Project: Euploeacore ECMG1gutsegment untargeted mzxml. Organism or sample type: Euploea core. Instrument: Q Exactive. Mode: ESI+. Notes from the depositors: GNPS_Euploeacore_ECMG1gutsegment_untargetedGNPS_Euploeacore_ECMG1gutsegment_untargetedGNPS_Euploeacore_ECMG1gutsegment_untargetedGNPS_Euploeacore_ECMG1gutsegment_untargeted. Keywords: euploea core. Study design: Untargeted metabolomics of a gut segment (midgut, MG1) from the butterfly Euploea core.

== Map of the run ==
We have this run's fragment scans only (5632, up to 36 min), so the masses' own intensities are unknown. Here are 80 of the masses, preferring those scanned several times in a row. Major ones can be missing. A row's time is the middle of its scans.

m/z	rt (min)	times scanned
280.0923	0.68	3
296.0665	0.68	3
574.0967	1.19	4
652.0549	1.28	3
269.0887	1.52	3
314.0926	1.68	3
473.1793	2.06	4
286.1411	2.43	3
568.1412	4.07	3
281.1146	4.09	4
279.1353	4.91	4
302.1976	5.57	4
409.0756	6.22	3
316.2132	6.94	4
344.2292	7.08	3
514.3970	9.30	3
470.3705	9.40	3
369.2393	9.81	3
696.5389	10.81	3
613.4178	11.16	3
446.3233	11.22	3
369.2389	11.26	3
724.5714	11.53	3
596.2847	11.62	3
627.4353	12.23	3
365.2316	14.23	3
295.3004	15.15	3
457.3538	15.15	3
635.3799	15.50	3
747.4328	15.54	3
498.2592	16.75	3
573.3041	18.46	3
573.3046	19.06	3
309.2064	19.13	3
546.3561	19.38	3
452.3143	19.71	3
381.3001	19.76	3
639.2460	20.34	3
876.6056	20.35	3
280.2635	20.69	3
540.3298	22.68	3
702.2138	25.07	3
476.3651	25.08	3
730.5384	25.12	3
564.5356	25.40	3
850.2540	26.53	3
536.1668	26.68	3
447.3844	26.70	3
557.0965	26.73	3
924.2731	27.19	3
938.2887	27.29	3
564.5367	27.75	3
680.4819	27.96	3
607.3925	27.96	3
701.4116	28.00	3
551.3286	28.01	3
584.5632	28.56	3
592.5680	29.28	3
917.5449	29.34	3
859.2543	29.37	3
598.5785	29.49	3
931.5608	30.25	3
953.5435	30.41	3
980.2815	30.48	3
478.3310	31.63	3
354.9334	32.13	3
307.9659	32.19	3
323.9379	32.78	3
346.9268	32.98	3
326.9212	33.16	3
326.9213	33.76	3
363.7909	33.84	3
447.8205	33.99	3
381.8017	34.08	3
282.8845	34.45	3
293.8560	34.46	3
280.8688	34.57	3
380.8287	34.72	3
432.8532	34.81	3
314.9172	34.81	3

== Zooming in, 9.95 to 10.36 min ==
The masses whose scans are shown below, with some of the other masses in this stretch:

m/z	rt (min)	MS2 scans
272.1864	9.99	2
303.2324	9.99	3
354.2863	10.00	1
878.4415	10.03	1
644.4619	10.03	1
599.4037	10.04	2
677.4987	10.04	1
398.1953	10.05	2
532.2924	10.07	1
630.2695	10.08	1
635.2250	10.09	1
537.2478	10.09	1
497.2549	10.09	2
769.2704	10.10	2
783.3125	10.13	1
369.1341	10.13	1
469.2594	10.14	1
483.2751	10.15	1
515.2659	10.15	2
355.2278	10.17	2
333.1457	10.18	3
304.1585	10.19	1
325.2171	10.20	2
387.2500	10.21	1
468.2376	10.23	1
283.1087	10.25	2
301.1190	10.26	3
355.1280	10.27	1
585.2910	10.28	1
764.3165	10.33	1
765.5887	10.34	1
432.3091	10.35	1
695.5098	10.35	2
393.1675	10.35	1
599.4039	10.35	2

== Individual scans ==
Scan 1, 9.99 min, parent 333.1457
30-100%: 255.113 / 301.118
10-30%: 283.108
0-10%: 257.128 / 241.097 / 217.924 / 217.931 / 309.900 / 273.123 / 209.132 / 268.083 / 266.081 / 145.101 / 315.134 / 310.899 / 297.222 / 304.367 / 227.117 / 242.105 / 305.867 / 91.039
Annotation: Likely formula C17H20N2O5 ([M+H]+, ion C17H21N2O5+).
Fragment ions: 301.118: C16H17N2O4+ loss of CH4O | 283.108: C16H15N2O3+ | 257.128: C15H17N2O2+ loss of C2H4O3 | 255.113: C15H15N2O2+ loss of C2H6O3 | 241.097: C14H13N2O2+ loss of C3H8O3

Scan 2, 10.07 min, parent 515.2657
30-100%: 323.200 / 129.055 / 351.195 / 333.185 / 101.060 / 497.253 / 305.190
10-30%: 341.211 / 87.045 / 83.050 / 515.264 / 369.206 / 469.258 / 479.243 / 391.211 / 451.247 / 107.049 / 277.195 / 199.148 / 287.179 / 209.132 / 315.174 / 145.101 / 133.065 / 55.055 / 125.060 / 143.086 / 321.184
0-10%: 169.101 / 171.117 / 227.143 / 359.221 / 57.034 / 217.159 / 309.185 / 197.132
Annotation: Likely formula C29H38O8 ([M+H]+, ion C29H39O8+). Likely class: Steroids and steroid derivatives.
Ranked candidates: 0.13 CC1CC(O)C2(O)OC3CC4(C=O)C(=CCC5C4CCC4(C)C(C6=CC(=O)OC6)CCC54)CC3OC2O1 as [M+H]+ (in silico) | 0.12 calactin, CC1CC(O)C2(O)OC3CC4(C=O)C(CCC5C4CCC4(C)C(C6=CC(=O)OC6)CCC54O)CC3OC2O1 as [M+H-H2O]+ | 0.05 CC1CC(O)C2(O)OC3CC4=CCC5C(CCC6(C)C(C7=CC(=O)OC7)CCC56)C4(C=O)CC3OC2O1 as [M+H]+ (in silico) | 0.70 other
Fragment ions: 515.264: C29H39O8+ precursor | 497.253: C29H37O7+ loss of H2O | 479.243: C29H35O6+ loss of 2 H2O | 469.258: C28H37O6+ loss of CH2O2 | 451.247: C28H35O5+ loss of CH2O2 + H2O | 391.211: C22H31O6+ | 369.206: C23H29O4+ | 359.221: C22H31O4+ | 351.195: C23H27O3+ | 341.211: C22H29O3+ | 333.185: C23H25O2+ | 323.200: C22H27O2+ | 321.184: C22H25O2+ | 309.185: C21H25O2+ | 305.190: C22H25O+ | 287.179: C22H23+ | 277.195: C21H25+ | 227.143: C16H19O+ | 217.159: C15H21O+ | 209.132: C16H17+ | 199.148: C15H19+ | 197.132: C15H17+ | 171.117: C13H15+ | 169.101: C13H13+ | 145.101: C11H13+ | 143.086: C11H11+ | 133.065: C9H9O+ | 129.055: C6H9O3+ | 125.060: C7H9O2+ | 107.049: C7H7O+ | 101.060: C5H9O2+ | 87.045: C4H7O2+ | 83.050: C5H7O+ | 57.034: C3H5O+ | 55.055: C4H7+

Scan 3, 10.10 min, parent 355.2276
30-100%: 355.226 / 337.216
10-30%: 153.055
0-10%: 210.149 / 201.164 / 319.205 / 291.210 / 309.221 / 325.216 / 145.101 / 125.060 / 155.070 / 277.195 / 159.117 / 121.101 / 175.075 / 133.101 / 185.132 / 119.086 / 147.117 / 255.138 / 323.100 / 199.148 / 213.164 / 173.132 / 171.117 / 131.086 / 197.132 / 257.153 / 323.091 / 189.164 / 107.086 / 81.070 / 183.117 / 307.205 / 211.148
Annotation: The ion is C23H31O3+.
Fragment ions: 355.226: C23H31O3+ precursor | 337.216: C23H29O2+ loss of H2O | 325.216: C22H29O2+ loss of CH2O | 319.205: C23H27O+ loss of 2 H2O | 309.221: C22H29O+ loss of CH2O2 | 307.205: C22H27O+ loss of CH4O2 | 291.210: C22H27+ loss of CH2O2 + H2O | 277.195: C21H25+ loss of C2H6O3 | 257.153: C17H21O2+ loss of C6H10O | 255.138: C17H19O2+ | 213.164: C16H21+ | 211.148: C16H19+ | 201.164: C15H21+ | 199.148: C15H19+ | 197.132: C15H17+ | 189.164: C14H21+ | 185.132: C14H17+ | 183.117: C14H15+ | 175.075: C11H11O2+ | 173.132: C13H17+ | 171.117: C13H15+ | 159.117: C12H15+ | 155.070: C8H11O3+ | 153.055: C8H9O3+ | 147.117: C11H15+ | 145.101: C11H13+ | 133.101: C10H13+ | 131.086: C10H11+ | 125.060: C7H9O2+ | 121.101: C9H13+ | 119.086: C9H11+ | 107.086: C8H11+ | 81.070: C6H9+

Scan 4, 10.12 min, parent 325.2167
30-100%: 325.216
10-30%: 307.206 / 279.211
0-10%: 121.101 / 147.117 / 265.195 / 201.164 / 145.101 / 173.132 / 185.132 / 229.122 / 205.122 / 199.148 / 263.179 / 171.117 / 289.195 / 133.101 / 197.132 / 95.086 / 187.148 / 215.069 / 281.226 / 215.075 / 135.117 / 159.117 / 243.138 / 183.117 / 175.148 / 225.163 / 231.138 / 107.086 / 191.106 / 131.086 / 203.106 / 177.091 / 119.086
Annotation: The ion is C22H29O2+.
Fragment ions: 325.216: C22H29O2+ precursor | 307.206: C22H27O+ loss of H2O | 289.195: C22H25+ loss of 2 H2O | 281.226: C21H29+ loss of CO2 | 279.211: C21H27+ loss of CH2O2 | 265.195: C20H25+ loss of C2H4O2 | 263.179: C20H23+ loss of C2H6O2 | 243.138: C16H19O2+ loss of C6H10 | 231.138: C15H19O2+ loss of C7H10 | 229.122: C15H17O2+ loss of C7H12 | 225.163: C17H21+ | 205.122: C13H17O2+ | 203.106: C13H15O2+ | 201.164: C15H21+ | 199.148: C15H19+ | 197.132: C15H17+ | 191.106: C12H15O2+ | 187.148: C14H19+ | 185.132: C14H17+ | 183.117: C14H15+ | 177.091: C11H13O2+ | 175.148: C13H19+ | 173.132: C13H17+ | 171.117: C13H15+ | 159.117: C12H15+ | 147.117: C11H15+ | 145.101: C11H13+ | 135.117: C10H15+ | 133.101: C10H13+ | 131.086: C10H11+ | 121.101: C9H13+ | 119.086: C9H11+ | 107.086: C8H11+ | 95.086: C7H11+

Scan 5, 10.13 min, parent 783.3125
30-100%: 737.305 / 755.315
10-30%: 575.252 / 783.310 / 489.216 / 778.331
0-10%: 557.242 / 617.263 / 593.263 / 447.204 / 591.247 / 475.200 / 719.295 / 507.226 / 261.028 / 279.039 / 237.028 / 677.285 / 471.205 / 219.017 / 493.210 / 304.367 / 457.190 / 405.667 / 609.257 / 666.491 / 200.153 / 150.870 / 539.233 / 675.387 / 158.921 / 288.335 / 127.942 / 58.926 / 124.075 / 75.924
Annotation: Losses from the precursor: CO to 755.315, CH2O2 to 737.305.

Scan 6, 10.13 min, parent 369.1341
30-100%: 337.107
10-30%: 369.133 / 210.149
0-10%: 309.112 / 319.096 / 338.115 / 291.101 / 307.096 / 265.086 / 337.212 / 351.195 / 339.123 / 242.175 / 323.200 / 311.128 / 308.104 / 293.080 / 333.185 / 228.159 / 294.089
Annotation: The ion is C21H21O6+.
Fragment ions: 369.133: C21H21O6+ precursor | 337.107: C20H17O5+ loss of CH4O | 319.096: C20H15O4+ | 309.112: C19H17O4+ loss of C2H4O2 | 291.101: C19H15O3+ loss of C2H6O3

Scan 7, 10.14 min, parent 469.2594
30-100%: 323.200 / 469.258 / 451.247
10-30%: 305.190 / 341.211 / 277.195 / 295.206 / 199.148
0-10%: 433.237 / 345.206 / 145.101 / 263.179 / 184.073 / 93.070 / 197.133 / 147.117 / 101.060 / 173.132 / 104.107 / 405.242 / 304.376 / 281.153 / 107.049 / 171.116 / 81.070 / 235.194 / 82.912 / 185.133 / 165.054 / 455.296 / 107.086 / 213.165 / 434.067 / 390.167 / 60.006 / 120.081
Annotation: The ion is C28H37O6+.
Fragment ions: 469.258: C28H37O6+ precursor | 451.247: C28H35O5+ loss of H2O | 433.237: C28H33O4+ loss of 2 H2O | 405.242: C27H33O3+ loss of CH2O2 + H2O | 345.206: C21H29O4+ | 341.211: C22H29O3+ | 323.200: C22H27O2+ | 305.190: C22H25O+ | 295.206: C21H27O+ | 281.153: C19H21O2+ | 277.195: C21H25+ | 263.179: C20H23+ | 213.165: C16H21+ | 199.148: C15H19+ | 197.133: C15H17+ | 185.133: C14H17+ | 173.132: C13H17+ | 171.116: C13H15+ | 165.054: C9H9O3+ | 147.117: C11H15+ | 145.101: C11H13+ | 107.086: C8H11+ | 107.049: C7H7O+ | 101.060: C5H9O2+ | 93.070: C7H9+ | 81.070: C6H9+

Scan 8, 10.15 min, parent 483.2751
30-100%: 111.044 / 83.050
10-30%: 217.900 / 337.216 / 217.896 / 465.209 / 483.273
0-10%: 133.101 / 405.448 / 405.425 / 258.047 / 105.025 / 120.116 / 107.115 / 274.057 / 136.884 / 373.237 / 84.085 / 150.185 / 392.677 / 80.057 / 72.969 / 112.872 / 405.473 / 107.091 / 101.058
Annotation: Losses from the precursor: C6H10O4 to 337.216. By mass alone: 133.101 C10H13+, 111.044 C6H7O2+, 83.050 C5H7O+. Formula candidates: C29H39O6+ 0.29.

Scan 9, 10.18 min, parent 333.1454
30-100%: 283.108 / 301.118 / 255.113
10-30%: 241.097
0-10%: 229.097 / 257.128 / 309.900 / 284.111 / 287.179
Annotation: Likely formula C17H20N2O5 ([M+H]+, ion C17H21N2O5+).
Fragment ions: 301.118: C16H17N2O4+ loss of CH4O | 283.108: C16H15N2O3+ | 255.113: C15H15N2O2+ loss of C2H6O3 | 241.097: C14H13N2O2+ loss of C3H8O3 | 229.097: C13H13N2O2+

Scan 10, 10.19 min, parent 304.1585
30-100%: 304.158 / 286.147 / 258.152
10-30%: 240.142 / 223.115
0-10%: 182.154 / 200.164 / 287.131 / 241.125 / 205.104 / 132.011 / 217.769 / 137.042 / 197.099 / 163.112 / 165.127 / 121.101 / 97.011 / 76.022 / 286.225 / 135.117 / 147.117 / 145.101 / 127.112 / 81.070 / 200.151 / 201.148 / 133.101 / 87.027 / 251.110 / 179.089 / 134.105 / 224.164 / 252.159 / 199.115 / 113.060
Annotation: Likely formula C14H25NO4S ([M+H]+, ion C14H26NO4S+).
Ranked candidates for C14H25NO4S [M+H]+: 0.15 O=C(O)CCCCCCCCCC1NC(C(=O)O)CS1 (in silico) | 0.85 other
Fragment ions: 304.158: C14H26NO4S+ precursor | 287.131: C14H23O4S+ loss of NH3 | 286.147: C14H24NO3S+ loss of H2O | 258.152: C13H24NO2S+ loss of CH2O2 | 241.125: C13H21O2S+ loss of CH5NO2 | 240.142: C13H22NOS+ loss of CH2O2 + H2O | 223.115: C13H19OS+ | 205.104: C13H17S+ | 201.148: C11H21O3+ | 200.164: C11H22NO2+ | 197.099: C11H17OS+ | 182.154: C11H20NO+ | 165.127: C11H17O+ | 163.112: C11H15O+ | 147.117: C11H15+ | 145.101: C11H13+ | 137.042: C8H9S+ | 135.117: C10H15+ | 133.101: C10H13+ | 132.011: C4H6NO2S+ | 127.112: C8H15O+ | 121.101: C9H13+ | 97.011: C5H5S+ | 81.070: C6H9+ | 76.022: C2H6NS+

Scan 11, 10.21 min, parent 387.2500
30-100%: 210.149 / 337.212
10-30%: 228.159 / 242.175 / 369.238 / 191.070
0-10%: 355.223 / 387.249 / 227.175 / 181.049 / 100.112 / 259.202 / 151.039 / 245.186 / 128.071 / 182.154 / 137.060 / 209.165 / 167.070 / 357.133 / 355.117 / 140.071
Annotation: Likely formula C19H34N2O6 ([M+H]+, ion C19H35N2O6+).
Fragment ions: 387.249: C19H35N2O6+ precursor | 369.238: C19H33N2O5+ loss of H2O | 355.223: C18H31N2O5+ loss of CH4O | 337.212: C18H29N2O4+ | 259.202: C13H27N2O3+ | 245.186: C12H25N2O3+ | 242.175: C13H24NO3+ | 228.159: C12H22NO3+ | 227.175: C12H23N2O2+ | 210.149: C12H20NO2+ | 191.070: C11H11O3+ | 181.049: C9H9O4+ | 151.039: C8H7O3+ | 100.112: C6H14N+

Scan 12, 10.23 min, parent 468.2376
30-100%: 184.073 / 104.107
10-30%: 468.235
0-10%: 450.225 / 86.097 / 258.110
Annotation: A weak lead: LPC 12:2;O2, C20H38NO9P, [M+H]+.
Fragment ions: 468.235: C20H39NO9P+ precursor | 450.225: C20H37NO8P+ loss of H2O | 184.073: C5H15NO4P+ | 104.107: C5H14NO+

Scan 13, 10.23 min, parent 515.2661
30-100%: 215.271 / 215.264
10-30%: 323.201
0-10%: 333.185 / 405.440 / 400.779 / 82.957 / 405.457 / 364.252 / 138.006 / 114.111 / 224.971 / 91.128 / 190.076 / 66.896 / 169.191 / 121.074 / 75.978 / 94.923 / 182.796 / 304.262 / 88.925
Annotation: Ion formula probably C29H39O8+. A better scan would help confirm this. Some main peaks are unassigned, so the spectrum may be mixed.

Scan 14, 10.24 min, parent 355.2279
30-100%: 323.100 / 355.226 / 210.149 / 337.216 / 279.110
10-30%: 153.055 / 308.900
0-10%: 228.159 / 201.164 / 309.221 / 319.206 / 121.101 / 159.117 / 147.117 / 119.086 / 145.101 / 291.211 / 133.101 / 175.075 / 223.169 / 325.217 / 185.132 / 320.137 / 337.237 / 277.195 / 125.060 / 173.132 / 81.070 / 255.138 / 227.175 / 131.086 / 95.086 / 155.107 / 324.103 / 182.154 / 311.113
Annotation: Ion formula probably C23H31O3+. Some main peaks are unassigned, so the spectrum may be mixed.

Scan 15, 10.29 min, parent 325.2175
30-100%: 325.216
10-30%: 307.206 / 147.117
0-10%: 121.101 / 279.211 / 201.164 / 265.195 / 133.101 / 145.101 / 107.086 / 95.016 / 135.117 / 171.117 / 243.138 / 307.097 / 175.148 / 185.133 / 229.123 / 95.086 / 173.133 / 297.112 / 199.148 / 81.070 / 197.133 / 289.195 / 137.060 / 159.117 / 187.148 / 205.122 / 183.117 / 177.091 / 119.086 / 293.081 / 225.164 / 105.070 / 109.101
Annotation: The ion is C22H29O2+.
Fragment ions: 325.216: C22H29O2+ precursor | 307.206: C22H27O+ loss of H2O | 289.195: C22H25+ loss of 2 H2O | 279.211: C21H27+ loss of CH2O2 | 265.195: C20H25+ loss of C2H4O2 | 243.138: C16H19O2+ loss of C6H10 | 229.123: C15H17O2+ loss of C7H12 | 225.164: C17H21+ | 205.122: C13H17O2+ | 201.164: C15H21+ | 199.148: C15H19+ | 197.133: C15H17+ | 187.148: C14H19+ | 185.133: C14H17+ | 183.117: C14H15+ | 177.091: C11H13O2+ | 175.148: C13H19+ | 173.133: C13H17+ | 171.117: C13H15+ | 159.117: C12H15+ | 147.117: C11H15+ | 145.101: C11H13+ | 137.060: C8H9O2+ | 135.117: C10H15+ | 133.101: C10H13+ | 121.101: C9H13+ | 119.086: C9H11+ | 109.101: C8H13+ | 107.086: C8H11+ | 105.070: C8H9+ | 95.086: C7H11+ | 81.070: C6H9+

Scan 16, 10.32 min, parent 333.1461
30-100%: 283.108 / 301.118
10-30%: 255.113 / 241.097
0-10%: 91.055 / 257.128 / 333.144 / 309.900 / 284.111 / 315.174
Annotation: Likely formula C17H20N2O5 ([M+H]+, ion C17H21N2O5+).
Fragment ions: 333.144: C17H21N2O5+ precursor | 301.118: C16H17N2O4+ loss of CH4O | 283.108: C16H15N2O3+ | 255.113: C15H15N2O2+ loss of C2H6O3 | 241.097: C14H13N2O2+ loss of C3H8O3

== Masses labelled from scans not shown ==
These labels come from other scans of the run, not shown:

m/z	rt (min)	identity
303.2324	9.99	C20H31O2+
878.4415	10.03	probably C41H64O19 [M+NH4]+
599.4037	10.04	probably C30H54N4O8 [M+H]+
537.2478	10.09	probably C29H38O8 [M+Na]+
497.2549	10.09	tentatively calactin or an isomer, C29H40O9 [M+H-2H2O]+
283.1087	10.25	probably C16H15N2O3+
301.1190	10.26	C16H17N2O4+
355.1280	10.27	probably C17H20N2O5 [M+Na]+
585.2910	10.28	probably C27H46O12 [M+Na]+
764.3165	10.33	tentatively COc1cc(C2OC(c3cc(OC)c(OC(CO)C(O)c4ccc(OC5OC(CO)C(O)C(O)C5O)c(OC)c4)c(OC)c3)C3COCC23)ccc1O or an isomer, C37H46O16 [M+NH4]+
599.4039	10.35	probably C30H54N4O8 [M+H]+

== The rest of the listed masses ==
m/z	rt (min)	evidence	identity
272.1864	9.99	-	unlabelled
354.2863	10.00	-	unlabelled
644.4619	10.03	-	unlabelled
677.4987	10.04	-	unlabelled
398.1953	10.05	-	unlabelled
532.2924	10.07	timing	probably [M+NH4]+ of the molecule that gives 537.2478 (C29H38O8)
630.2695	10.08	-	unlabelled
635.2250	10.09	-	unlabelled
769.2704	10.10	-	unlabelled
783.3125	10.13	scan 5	unlabelled
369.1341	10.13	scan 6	C21H21O6+
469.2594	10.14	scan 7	C28H37O6+
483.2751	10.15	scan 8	unlabelled
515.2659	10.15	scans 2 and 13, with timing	probably [M+H-H2O]+ of the molecule that gives 497.2549 (tentatively calactin or an isomer)
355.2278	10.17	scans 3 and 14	C23H31O3+
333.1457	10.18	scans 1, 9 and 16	probably C17H20N2O5 [M+H]+
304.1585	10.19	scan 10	probably C14H25NO4S [M+H]+
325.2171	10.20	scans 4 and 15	C22H29O2+
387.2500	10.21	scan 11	probably C19H34N2O6 [M+H]+
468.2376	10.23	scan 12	tentatively LPC 12:2;O2, C20H38NO9P [M+H]+
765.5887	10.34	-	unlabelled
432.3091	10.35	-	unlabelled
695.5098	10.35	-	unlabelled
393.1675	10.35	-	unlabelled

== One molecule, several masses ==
- At 10.09 min, 2 masses probably come from one molecule, C29H38O8: 537.2478 [M+Na]+ and 532.2924 [M+NH4]+.
- At 10.09 min, 2 masses probably come from one molecule, tentatively calactin or an isomer (C29H40O9): 497.2549 [M+H-2H2O]+ and 515.2659 [M+H-H2O]+.